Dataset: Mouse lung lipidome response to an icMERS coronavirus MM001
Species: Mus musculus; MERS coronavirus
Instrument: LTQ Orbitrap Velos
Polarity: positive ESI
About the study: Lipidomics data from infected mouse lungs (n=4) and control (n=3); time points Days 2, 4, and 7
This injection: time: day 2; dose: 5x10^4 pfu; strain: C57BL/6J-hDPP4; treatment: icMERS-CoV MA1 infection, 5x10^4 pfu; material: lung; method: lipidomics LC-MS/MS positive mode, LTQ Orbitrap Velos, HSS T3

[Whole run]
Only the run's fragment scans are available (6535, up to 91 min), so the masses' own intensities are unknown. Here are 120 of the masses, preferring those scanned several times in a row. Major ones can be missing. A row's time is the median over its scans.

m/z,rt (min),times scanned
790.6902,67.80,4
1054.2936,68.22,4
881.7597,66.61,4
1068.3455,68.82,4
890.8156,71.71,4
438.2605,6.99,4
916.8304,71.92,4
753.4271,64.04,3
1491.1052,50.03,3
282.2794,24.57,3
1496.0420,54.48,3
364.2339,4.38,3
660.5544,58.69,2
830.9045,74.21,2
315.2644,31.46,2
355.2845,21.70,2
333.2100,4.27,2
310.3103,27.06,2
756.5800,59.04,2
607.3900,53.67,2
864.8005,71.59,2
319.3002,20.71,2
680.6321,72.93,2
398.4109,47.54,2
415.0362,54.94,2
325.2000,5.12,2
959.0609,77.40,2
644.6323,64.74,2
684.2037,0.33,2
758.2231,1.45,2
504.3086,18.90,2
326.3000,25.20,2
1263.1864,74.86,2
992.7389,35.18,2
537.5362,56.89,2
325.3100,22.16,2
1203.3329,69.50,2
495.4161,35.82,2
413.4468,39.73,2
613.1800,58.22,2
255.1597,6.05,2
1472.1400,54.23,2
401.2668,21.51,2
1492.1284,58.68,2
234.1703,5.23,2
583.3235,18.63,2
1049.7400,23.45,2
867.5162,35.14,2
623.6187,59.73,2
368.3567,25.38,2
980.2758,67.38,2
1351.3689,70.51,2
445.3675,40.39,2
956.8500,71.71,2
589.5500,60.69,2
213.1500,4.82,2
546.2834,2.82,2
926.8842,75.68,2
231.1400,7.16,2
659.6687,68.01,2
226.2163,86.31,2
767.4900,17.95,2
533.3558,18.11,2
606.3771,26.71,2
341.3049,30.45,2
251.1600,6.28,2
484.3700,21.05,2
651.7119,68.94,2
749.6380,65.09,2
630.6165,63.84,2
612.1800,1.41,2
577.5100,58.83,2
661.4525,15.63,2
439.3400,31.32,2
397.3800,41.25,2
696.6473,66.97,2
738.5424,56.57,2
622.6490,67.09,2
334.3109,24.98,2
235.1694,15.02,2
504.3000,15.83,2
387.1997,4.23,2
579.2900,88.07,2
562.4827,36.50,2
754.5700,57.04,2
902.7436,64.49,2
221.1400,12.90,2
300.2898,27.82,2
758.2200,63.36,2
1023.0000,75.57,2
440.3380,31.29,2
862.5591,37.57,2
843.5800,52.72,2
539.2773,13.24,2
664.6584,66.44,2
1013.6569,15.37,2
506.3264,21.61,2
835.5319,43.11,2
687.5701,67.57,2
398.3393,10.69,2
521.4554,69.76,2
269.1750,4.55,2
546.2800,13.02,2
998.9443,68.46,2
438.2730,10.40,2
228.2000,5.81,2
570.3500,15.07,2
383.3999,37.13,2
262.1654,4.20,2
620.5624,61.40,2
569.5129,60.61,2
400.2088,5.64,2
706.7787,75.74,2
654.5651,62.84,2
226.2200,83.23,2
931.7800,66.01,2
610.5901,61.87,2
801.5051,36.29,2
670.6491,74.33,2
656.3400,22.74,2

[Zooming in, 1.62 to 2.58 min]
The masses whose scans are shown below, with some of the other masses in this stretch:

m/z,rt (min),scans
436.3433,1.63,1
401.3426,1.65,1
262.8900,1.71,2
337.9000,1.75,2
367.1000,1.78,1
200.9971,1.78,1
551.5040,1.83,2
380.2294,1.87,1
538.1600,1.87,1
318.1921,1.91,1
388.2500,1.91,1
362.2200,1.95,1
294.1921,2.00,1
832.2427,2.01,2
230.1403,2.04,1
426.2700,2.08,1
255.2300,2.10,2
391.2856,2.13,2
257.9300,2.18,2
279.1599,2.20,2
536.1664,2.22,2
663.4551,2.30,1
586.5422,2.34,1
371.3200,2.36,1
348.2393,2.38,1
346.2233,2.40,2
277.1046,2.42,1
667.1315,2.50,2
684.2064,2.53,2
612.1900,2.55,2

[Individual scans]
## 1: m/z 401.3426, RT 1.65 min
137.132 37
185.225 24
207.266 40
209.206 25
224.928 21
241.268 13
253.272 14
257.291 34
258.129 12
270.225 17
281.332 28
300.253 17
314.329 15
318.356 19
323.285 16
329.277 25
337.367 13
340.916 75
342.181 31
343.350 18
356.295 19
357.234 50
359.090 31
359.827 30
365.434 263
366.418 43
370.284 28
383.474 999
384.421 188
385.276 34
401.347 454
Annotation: Tentative composition C27H45O2+. This scan alone may not settle the call. Some main peaks are unassigned, so the spectrum may be mixed.

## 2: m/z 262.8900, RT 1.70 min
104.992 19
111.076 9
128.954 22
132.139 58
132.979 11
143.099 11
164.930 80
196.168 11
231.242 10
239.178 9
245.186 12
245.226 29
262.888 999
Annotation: Likely inorganic or metal-containing ion. This scan alone may not settle the call. Confidence 0.74.

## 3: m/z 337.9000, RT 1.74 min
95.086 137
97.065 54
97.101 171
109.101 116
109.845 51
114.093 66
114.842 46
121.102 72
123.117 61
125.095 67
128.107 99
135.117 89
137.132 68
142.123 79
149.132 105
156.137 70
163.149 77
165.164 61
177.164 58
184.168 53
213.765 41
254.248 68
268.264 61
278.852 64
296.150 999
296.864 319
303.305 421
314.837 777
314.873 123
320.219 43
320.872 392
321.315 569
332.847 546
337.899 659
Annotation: Neutral losses: NH3 to 320.872. Fragments with one fitting formula: 135.117 C10H15+, 123.117 C9H15+, 121.102 C9H13+, 114.093 C6H12NO+, 109.101 C8H13+, 97.101 C7H13+, 95.086 C7H11+.

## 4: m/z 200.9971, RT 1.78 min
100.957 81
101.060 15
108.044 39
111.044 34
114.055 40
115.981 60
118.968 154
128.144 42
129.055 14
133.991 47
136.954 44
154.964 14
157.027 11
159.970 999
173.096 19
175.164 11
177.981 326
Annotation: Likely inorganic or metal-containing ion. Confidence 0.80.

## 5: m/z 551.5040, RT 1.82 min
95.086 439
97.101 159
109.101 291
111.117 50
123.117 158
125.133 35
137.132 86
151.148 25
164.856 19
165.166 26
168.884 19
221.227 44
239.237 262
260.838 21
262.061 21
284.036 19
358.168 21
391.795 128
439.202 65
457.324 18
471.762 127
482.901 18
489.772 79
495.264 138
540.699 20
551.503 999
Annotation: Ion formula C35H67O4+; adduct and structure open. Confidence 1.00. Likely class: Glycerolipids.
Peaks:
m/z 95.086 C7H11+
m/z 97.101 C7H13+
m/z 109.101 C8H13+
m/z 111.117 C8H15+
m/z 123.117 C9H15+
m/z 125.133 C9H17+
m/z 137.132 C10H17+
m/z 151.148 C11H19+
m/z 221.227 C16H29+
m/z 239.237 C16H31O+
m/z 551.503 C35H67O4+ (precursor)

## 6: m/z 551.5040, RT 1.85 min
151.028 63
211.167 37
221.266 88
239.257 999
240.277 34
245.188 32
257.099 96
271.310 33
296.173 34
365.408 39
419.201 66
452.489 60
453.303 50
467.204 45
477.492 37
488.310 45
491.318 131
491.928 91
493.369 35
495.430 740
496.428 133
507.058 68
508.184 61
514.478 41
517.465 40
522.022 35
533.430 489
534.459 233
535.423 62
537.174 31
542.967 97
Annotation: Ion formula C35H67O4+; adduct and structure open. This scan alone may not settle the call.

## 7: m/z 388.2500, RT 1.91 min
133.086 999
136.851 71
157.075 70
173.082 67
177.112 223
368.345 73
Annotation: Candidate ion formulas, none certain: C23H34NO4+ 0.22.

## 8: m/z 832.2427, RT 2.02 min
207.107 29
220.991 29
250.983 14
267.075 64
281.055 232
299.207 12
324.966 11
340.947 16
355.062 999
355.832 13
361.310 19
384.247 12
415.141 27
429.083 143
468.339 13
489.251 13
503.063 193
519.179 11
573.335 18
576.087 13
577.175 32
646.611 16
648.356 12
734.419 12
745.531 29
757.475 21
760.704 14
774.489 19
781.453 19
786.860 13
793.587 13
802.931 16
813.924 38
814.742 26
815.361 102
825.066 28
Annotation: Likely siloxane background ion. This scan alone may not settle the call. Confidence 0.93.

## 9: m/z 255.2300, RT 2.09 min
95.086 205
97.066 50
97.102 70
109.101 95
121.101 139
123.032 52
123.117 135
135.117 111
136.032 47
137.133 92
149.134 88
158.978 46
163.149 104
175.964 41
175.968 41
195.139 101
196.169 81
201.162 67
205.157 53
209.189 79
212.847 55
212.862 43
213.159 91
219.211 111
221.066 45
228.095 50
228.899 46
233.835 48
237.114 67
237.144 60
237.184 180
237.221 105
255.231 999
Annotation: Tentative composition C16H31O2+.

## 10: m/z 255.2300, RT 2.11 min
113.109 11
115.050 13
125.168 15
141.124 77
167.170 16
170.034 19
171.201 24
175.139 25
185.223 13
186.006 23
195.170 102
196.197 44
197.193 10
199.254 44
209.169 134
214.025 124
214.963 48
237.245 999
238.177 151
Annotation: Tentative composition C16H31O2+. This scan alone may not settle the call. Some main peaks are unassigned, so the spectrum may be mixed.

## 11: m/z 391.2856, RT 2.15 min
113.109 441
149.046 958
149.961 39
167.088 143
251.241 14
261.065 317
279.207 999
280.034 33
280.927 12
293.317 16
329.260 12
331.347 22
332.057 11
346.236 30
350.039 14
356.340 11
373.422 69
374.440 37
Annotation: Likely siloxane background ion. Confidence 0.95.

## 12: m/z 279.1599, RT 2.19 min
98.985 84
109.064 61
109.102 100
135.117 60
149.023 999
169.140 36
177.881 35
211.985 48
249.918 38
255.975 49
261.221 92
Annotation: Likely formula C16H22O4 ([M+H]+, ion C16H23O4+). Confidence 0.95. Likely class: Benzene and substituted derivatives.
Peaks:
m/z 109.064 C7H9O+ (C9H14O3 lost)
m/z 109.102 C8H13+ (C8H10O4 lost)
m/z 135.117 C10H15+ (C6H8O4 lost)
m/z 149.023 C8H5O3+ (C8H18O lost)

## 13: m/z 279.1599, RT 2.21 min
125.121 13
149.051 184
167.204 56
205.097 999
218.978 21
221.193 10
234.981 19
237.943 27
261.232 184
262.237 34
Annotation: Ion formula C16H23O4+; adduct and structure open. This scan alone may not settle the call. Some main peaks are unassigned, so the spectrum may be mixed.

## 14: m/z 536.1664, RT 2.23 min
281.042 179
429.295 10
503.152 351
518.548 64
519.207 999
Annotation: Likely siloxane background ion. This scan alone may not settle the call. Confidence 0.93.

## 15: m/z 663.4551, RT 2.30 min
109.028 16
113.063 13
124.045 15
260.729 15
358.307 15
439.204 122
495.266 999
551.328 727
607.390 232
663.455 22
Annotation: [M+H]+ of C42H63O4P, probably Tris(2,4-di-tert-butylphenyl)phosphate, CC(C)(C)c1ccc(OP(=O)(Oc2ccc(C(C)(C)C)cc2C(C)(C)C)Oc2ccc(C(C)(C)C)cc2C(C)(C)C)c(C(C)(C)C)c1. Confidence 0.80. Likely class: Organic phosphoric acids and derivatives.
Structure candidates for C42H63O4P [M+H]+, most likely first:
Tris(2,4-di-tert-butylphenyl)phosphate, CC(C)(C)c1ccc(OP(=O)(Oc2ccc(C(C)(C)C)cc2C(C)(C)C)Oc2ccc(C(C)(C)C)cc2C(C)(C)C)c(C(C)(C)C)c1 (80%)
tris(3,5-ditert-butylphenyl) phosphate, CC(C)(C)c1cc(OP(=O)(Oc2cc(C(C)(C)C)cc(C(C)(C)C)c2)Oc2cc(C(C)(C)C)cc(C(C)(C)C)c2)cc(C(C)(C)C)c1 (4%)
not listed (16%)
Peaks:
m/z 439.204 C26H32O4P+
m/z 495.266 C30H40O4P+ (C12H24 lost)
m/z 551.328 C34H48O4P+ (C8H16 lost)
m/z 607.390 C38H56O4P+ (C4H8 lost)
m/z 663.455 C42H64O4P+ (precursor)

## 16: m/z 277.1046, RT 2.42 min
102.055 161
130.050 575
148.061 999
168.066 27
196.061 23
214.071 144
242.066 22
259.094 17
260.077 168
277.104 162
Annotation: Fragments with one fitting formula: 130.050 C5H8NO3+, 102.055 C4H8NO2+.

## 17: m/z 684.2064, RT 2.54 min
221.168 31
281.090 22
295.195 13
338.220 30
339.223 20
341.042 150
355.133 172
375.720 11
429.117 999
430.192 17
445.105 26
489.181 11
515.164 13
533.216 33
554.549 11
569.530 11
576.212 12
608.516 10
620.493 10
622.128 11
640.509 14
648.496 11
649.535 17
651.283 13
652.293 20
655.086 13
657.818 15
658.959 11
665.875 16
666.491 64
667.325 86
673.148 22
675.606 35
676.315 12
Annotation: Likely siloxane background ion. This scan alone may not settle the call. Confidence 0.93.

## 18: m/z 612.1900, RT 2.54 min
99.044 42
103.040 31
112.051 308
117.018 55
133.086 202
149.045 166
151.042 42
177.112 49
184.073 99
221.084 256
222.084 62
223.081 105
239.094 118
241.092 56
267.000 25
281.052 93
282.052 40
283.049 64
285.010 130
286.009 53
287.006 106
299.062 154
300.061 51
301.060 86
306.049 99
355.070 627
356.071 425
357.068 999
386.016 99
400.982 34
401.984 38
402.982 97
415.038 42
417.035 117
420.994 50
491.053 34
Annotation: Tentative composition C27H34NO15+. Confidence 0.55.
Peaks:
m/z 99.044 C5H7O2+
m/z 117.018 C4H5O4+
m/z 133.086 C6H13O3+
m/z 149.045 C5H9O5+
m/z 177.112 C8H17O4+
m/z 223.081 C8H15O7+
m/z 241.092 C8H17O8+
m/z 281.052 C9H13O10+
m/z 285.010 C7H9O12+
m/z 299.062 C9H15O11+
m/z 357.068 C11H17O13+
m/z 402.982 C13H7O15+

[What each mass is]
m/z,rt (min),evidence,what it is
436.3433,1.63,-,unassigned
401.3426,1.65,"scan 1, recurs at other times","tentatively C27H45O2+ (the spectrum may be mixed) (perhaps background, or a peak's tail)"
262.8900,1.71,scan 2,probably an inorganic or metal-containing ion
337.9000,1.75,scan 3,unassigned
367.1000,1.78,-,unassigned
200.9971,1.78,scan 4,probably an inorganic or metal-containing ion
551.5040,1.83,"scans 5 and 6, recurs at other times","C35H67O4+ (perhaps background, or a peak's tail)"
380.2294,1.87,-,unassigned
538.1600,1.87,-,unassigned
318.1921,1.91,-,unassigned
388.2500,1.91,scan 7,unassigned
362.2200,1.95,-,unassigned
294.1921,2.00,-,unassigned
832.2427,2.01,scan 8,probably a siloxane background ion
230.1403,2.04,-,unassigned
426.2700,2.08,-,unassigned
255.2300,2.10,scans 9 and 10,tentatively C16H31O2+
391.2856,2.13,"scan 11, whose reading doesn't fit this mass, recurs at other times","unassigned (perhaps background, or a peak's tail)"
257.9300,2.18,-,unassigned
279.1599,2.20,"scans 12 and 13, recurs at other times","probably C16H22O4 [M+H]+ (perhaps background, or a peak's tail)"
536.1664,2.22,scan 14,probably a siloxane background ion
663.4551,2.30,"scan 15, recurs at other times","likely Tris(2,4-di-tert-butylphenyl)phosphate, C42H63O4P [M+H]+, usually a lab contaminant (perhaps background, or a peak's tail)"
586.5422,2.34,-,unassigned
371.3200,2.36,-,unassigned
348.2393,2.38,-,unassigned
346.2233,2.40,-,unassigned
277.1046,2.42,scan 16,unassigned
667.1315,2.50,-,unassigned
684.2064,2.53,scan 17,probably a siloxane background ion
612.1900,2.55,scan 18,tentatively C27H34NO15+